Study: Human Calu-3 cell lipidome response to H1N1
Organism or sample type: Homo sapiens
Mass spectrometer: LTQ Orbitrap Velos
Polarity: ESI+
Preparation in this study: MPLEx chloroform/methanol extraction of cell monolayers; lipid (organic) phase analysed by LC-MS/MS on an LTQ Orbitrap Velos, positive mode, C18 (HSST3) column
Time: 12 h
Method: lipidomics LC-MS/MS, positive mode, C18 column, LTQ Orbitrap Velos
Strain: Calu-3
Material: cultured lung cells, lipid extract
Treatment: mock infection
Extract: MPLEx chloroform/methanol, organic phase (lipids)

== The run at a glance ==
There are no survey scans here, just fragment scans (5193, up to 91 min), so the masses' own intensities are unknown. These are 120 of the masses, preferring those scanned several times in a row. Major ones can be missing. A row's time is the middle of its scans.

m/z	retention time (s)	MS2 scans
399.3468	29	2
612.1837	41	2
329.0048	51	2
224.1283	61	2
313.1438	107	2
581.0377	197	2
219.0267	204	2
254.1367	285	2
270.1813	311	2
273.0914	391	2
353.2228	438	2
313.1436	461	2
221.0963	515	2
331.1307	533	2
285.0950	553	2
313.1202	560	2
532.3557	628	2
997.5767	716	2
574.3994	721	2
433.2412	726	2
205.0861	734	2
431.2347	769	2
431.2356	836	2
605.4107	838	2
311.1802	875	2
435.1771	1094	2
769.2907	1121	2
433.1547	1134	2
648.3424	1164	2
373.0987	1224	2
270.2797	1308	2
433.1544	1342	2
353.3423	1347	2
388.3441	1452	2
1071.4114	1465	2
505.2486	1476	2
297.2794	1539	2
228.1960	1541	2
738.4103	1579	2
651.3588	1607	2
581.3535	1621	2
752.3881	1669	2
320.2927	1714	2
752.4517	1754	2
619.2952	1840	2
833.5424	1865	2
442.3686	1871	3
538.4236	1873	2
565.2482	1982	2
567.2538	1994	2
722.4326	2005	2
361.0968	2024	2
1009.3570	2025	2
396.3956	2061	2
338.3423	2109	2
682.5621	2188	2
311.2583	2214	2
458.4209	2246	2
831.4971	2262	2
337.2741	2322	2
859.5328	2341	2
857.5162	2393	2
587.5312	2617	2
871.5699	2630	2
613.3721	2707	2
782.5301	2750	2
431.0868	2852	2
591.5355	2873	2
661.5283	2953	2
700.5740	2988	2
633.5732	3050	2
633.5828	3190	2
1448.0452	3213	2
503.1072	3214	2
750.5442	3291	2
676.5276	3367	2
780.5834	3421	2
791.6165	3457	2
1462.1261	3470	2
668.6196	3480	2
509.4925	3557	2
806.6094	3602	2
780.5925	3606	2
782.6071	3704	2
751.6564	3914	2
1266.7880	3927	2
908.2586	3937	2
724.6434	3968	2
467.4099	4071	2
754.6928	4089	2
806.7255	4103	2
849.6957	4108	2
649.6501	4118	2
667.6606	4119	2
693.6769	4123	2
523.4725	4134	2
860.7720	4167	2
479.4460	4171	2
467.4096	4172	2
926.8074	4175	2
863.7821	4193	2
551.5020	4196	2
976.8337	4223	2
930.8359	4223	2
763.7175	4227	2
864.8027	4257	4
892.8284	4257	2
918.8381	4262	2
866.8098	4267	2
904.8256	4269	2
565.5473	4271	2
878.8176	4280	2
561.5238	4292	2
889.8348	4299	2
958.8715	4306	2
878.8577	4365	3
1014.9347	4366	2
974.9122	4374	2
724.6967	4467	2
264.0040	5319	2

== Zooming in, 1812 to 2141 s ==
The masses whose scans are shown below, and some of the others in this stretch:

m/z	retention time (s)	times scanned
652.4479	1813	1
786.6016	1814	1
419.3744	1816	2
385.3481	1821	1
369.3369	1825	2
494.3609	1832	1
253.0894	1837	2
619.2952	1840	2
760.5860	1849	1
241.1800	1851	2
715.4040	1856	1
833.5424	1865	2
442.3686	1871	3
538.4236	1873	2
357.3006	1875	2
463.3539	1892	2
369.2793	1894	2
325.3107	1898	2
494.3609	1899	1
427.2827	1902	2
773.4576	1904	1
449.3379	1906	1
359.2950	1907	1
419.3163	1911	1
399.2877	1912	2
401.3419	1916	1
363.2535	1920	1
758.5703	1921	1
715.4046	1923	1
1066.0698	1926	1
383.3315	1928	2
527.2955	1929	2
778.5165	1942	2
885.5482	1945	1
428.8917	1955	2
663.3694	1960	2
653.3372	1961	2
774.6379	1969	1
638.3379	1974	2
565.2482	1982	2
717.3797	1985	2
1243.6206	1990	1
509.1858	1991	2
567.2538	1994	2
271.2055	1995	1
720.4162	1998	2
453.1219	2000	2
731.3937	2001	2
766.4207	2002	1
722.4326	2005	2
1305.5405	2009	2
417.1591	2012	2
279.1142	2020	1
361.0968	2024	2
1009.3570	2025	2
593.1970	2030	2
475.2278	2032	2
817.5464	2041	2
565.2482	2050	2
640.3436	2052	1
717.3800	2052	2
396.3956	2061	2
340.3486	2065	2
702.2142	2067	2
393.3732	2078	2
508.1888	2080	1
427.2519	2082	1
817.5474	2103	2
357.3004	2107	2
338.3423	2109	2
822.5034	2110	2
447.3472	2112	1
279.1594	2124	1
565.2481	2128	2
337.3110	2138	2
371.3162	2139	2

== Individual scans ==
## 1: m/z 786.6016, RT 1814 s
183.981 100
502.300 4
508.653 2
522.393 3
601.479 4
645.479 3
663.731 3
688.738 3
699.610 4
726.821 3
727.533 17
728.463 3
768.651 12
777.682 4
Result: Tentative composition C44H85NO8P+. Much of the strong signal is not assigned to this ion.

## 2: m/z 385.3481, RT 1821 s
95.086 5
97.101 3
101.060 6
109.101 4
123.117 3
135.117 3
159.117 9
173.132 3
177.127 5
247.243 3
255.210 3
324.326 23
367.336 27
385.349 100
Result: Composition C27H45O+; not identified further.
Fragment ions:
- m/z 95.086 C7H11+
- m/z 97.101 C7H13+
- m/z 109.101 C8H13+
- m/z 123.117 C9H15+
- m/z 135.117 C10H15+
- m/z 159.117 C12H15+
- m/z 173.132 C13H17+
- m/z 177.127 C12H17O+
- m/z 247.243 C18H31+
- m/z 255.210 C19H27+
- m/z 367.336 C27H43+
- m/z 385.349 C27H45O+ precursor

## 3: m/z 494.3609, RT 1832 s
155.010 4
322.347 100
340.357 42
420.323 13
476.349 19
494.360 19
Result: Lipid LPE O-20:1 (C25H52NO6P, [M+H]+); chains and positions are not fixed.
Fragment ions:
- m/z 322.347 C22H44N+
- m/z 340.357 C22H46NO+
- m/z 420.323 C22H47NO4P+
- m/z 476.349 C25H51NO5P+
- m/z 494.360 C25H53NO6P+ precursor

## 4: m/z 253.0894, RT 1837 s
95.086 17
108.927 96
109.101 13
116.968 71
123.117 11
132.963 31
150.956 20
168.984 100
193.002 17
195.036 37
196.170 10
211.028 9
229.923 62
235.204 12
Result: By mass alone: 123.117 C9H15+, 109.101 C8H13+, 95.086 C7H11+.

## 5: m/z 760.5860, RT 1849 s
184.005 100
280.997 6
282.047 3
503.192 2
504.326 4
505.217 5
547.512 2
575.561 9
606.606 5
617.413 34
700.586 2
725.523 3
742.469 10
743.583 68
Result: Tentative composition C42H83NO8P+. A better scan would help confirm this.

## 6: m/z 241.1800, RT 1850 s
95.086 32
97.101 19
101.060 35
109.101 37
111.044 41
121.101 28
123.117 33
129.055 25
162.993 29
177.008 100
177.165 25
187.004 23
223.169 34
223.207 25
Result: Tentative composition C14H25O3+. A better scan would help confirm this.
Fragment ions:
- m/z 95.086 C7H11+
- m/z 97.101 C7H13+
- m/z 101.060 C5H9O2+
- m/z 109.101 C8H13+
- m/z 111.044 C6H7O2+
- m/z 121.101 C9H13+
- m/z 123.117 C9H15+
- m/z 129.055 C6H9O3+
- m/z 177.165 C13H21+
- m/z 223.169 C14H23O2+

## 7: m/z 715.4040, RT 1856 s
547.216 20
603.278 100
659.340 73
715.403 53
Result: Mass differences fit C4H8 to 659.340. Formula candidates: C33H64O14P+, score 0.35; C38H60NaO11+, score 0.22; C40H59O11+, score 0.19.

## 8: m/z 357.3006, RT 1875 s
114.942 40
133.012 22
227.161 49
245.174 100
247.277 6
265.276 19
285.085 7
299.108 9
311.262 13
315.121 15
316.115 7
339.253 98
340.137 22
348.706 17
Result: Likely formula C21H40O4 ([M+H]+, ion C21H41O4+).

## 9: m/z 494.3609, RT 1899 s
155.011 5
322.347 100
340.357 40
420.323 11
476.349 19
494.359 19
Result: Lipid LPE O-20:1 (C25H52NO6P, [M+H]+); chains and positions are not fixed.
Fragment ions:
- m/z 155.011 C3H8O5P+
- m/z 322.347 C22H44N+
- m/z 340.357 C22H46NO+
- m/z 420.323 C22H47NO4P+
- m/z 476.349 C25H51NO5P+
- m/z 494.359 C25H53NO6P+ precursor

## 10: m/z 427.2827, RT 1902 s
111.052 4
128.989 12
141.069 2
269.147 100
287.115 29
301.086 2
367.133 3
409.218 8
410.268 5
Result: Tentative composition C25H40NaO4+. This ion alone may not settle the call. Much of the strong signal is not assigned to this ion.

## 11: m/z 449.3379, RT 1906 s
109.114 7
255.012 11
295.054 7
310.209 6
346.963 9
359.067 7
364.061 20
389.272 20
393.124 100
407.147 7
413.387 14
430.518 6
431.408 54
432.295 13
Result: Tentative composition C26H45N2O4+. A better scan would help confirm this. Much of the strong signal is not assigned to this ion.

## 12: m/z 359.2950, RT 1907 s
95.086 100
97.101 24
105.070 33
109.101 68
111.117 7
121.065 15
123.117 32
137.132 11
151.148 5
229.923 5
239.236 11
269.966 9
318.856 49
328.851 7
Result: Composition C24H39O2+; not identified further.
Candidates, with the chance of each:
- 1-Phenyloctadecane-1,3-dione, CCCCCCCCCCCCCCCC(=O)CC(=O)c1ccccc1 as [M+H]+ (0.13)
- [(2R)-2-hydroxy-2-phenylethyl] hexadecanoate, CCCCCCCCCCCCCCCC(=O)OCC(O)c1ccccc1 as [M+H-H2O]+ (0.04)
- (4-ethenylphenyl) hexadecanoate, C=Cc1ccc(OC(=O)CCCCCCCCCCCCCCC)cc1 as [M+H]+ (0.03)
- [(Z)-2-phenylethenyl] hexadecanoate, CCCCCCCCCCCCCCCC(=O)OC=Cc1ccccc1 as [M+H]+ (in silico) (0.03)
- something else (0.77)
Fragment ions:
- m/z 95.086 C7H11+
- m/z 97.101 C7H13+
- m/z 105.070 C8H9+
- m/z 109.101 C8H13+
- m/z 111.117 C8H15+
- m/z 121.065 C8H9O+
- m/z 123.117 C9H15+
- m/z 137.132 C10H17+
- m/z 151.148 C11H19+
- m/z 239.236 C16H31O+

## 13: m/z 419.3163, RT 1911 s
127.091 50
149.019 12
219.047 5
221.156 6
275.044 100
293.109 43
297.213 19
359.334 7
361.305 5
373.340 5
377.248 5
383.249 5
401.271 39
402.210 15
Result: Composition C26H43O4+; not identified further. A better scan would help confirm this. Much of the strong signal is not assigned to this ion.

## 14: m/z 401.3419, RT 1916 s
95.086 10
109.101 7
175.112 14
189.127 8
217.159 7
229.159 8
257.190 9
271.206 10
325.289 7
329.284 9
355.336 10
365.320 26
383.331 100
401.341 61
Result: Composition C27H45O2+; not identified further. Likely class: Steroids and steroid derivatives.
Fragment ions:
- m/z 95.086 C7H11+
- m/z 109.101 C8H13+
- m/z 175.112 C12H15O+
- m/z 189.127 C13H17O+
- m/z 217.159 C15H21O+
- m/z 229.159 C16H21O+
- m/z 257.190 C18H25O+
- m/z 271.206 C19H27O+
- m/z 325.289 C24H37+
- m/z 329.284 C23H37O+
- m/z 355.336 C26H43+
- m/z 365.320 C27H41+
- m/z 383.331 C27H43O+
- m/z 401.341 C27H45O2+ precursor

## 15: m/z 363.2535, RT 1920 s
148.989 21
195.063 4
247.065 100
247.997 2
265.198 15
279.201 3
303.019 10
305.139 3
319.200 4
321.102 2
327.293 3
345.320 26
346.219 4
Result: Composition C22H35O4+; not identified further. A better scan would help confirm this. Much of the strong signal is not assigned to this ion.

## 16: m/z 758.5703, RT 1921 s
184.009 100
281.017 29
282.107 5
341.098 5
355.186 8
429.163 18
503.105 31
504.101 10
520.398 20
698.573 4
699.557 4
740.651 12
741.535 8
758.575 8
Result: Tentative composition C42H81NO8P+.

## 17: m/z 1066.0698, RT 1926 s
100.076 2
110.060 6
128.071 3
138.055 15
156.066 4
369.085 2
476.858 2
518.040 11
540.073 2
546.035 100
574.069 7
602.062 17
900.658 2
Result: By mass alone: 138.055 C7H8NO2+, 110.060 C6H8NO+.

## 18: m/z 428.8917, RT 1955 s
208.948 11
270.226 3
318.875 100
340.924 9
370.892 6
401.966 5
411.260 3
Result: Likely inorganic or metal-containing ion.

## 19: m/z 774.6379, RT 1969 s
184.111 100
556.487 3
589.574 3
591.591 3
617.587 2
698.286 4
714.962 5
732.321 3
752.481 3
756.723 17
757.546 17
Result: A weak lead: PC O-36:1, C44H88NO7P, [M+H]+.
Fragment ions:
- m/z 184.111 C13H14N+

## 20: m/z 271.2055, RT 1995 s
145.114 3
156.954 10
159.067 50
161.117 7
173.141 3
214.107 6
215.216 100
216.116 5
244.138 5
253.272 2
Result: No confident match or formula.

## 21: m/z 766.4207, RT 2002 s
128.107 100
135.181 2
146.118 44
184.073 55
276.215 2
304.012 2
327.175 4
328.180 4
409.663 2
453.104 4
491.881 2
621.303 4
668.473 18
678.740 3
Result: By mass alone: 146.118 C7H16NO2+, 128.107 C7H14NO+.

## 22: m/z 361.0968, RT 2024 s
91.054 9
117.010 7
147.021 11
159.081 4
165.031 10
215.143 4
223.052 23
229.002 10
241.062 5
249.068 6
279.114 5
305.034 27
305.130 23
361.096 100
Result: Probably not a sample metabolite as such: calcium adduct ion, CaC17H21O6+.

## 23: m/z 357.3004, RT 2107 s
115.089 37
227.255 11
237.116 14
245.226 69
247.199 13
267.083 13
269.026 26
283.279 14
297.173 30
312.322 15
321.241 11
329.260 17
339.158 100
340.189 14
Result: Tentative composition C21H41O4+.

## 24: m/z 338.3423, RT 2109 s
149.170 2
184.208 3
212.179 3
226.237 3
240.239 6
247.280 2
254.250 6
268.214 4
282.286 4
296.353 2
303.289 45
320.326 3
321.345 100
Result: Composition C22H44NO+; not identified further. A better scan would help confirm this. Much of the strong signal is not assigned to this ion.

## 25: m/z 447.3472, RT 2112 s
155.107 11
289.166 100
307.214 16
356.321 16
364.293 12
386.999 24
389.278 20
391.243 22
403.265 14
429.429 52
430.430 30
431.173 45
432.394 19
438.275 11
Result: Tentative composition C28H47O4+. Much of the strong signal is not assigned to this ion.

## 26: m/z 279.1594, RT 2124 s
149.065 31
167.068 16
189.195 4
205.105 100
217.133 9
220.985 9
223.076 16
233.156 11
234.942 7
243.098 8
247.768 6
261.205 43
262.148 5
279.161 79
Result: Composition C16H23O4+; not identified further. A better scan would help confirm this. Much of the strong signal is not assigned to this ion.

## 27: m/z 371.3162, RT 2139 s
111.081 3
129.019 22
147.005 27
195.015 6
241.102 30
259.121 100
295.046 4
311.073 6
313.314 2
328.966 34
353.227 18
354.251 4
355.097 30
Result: Composition C22H43O4+; not identified further. A better scan would help confirm this. Much of the strong signal is not assigned to this ion.

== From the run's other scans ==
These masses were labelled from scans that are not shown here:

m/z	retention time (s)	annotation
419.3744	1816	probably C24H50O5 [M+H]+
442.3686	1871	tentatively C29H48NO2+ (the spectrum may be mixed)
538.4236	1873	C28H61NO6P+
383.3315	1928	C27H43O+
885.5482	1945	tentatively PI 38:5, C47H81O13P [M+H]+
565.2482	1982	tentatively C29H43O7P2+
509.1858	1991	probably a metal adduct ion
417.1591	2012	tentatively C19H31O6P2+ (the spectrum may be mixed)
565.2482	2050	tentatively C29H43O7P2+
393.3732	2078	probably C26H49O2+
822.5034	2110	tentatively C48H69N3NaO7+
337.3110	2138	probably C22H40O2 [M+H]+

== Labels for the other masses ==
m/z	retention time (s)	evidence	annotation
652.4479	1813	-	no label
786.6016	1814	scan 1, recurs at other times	tentatively C44H85NO8P+ (the spectrum may be mixed) (perhaps background, or a peak's tail)
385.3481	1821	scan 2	C27H45O+
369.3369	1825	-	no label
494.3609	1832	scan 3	LPE O-20:1, C25H52NO6P [M+H]+
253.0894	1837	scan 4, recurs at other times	no label (perhaps background, or a peak's tail)
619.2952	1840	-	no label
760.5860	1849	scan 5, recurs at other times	tentatively C42H83NO8P+ (perhaps background, or a peak's tail)
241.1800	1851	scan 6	tentatively C14H25O3+
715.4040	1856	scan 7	no label
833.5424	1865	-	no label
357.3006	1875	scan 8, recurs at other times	probably C21H40O4 [M+H]+ (perhaps background, or a peak's tail)
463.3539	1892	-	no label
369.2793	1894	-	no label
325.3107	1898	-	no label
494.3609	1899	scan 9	LPE O-20:1, C25H52NO6P [M+H]+
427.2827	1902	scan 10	tentatively C25H40NaO4+ (the spectrum may be mixed)
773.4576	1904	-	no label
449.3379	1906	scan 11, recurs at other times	tentatively C26H45N2O4+ (the spectrum may be mixed) (perhaps background, or a peak's tail)
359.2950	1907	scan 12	C24H39O2+
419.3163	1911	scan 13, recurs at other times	probably C26H43O4+ (the spectrum may be mixed) (perhaps background, or a peak's tail)
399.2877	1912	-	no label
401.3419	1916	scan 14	C27H45O2+
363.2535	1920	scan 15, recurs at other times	probably C22H35O4+ (the spectrum may be mixed) (perhaps background, or a peak's tail)
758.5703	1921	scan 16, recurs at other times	tentatively C42H81NO8P+ (perhaps background, or a peak's tail)
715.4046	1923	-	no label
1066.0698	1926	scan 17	no label
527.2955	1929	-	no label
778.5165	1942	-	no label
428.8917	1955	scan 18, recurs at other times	probably an inorganic or metal-containing ion (perhaps background, or a peak's tail)
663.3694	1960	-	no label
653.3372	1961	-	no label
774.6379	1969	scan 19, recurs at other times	tentatively PC O-36:1, C44H88NO7P [M+H]+ (perhaps background, or a peak's tail)
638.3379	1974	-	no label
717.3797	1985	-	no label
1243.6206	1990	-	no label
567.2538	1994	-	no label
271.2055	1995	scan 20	no label
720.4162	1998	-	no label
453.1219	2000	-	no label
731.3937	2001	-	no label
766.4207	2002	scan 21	no label
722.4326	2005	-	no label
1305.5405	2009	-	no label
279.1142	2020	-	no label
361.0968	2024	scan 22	probably a calcium adduct ion
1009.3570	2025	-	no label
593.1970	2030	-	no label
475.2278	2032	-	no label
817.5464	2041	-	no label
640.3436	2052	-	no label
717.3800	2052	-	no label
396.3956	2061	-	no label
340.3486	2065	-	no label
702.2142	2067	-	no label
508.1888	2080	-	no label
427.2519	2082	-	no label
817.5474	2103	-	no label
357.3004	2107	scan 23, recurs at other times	tentatively C21H41O4+ (perhaps background, or a peak's tail)
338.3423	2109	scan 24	probably C22H44NO+ (the spectrum may be mixed)
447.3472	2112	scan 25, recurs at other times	tentatively C28H47O4+ (the spectrum may be mixed) (perhaps background, or a peak's tail)
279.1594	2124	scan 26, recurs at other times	probably C16H23O4+ (the spectrum may be mixed) (perhaps background, or a peak's tail)
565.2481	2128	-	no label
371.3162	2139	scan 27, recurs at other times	probably C22H43O4+ (the spectrum may be mixed) (perhaps background, or a peak's tail)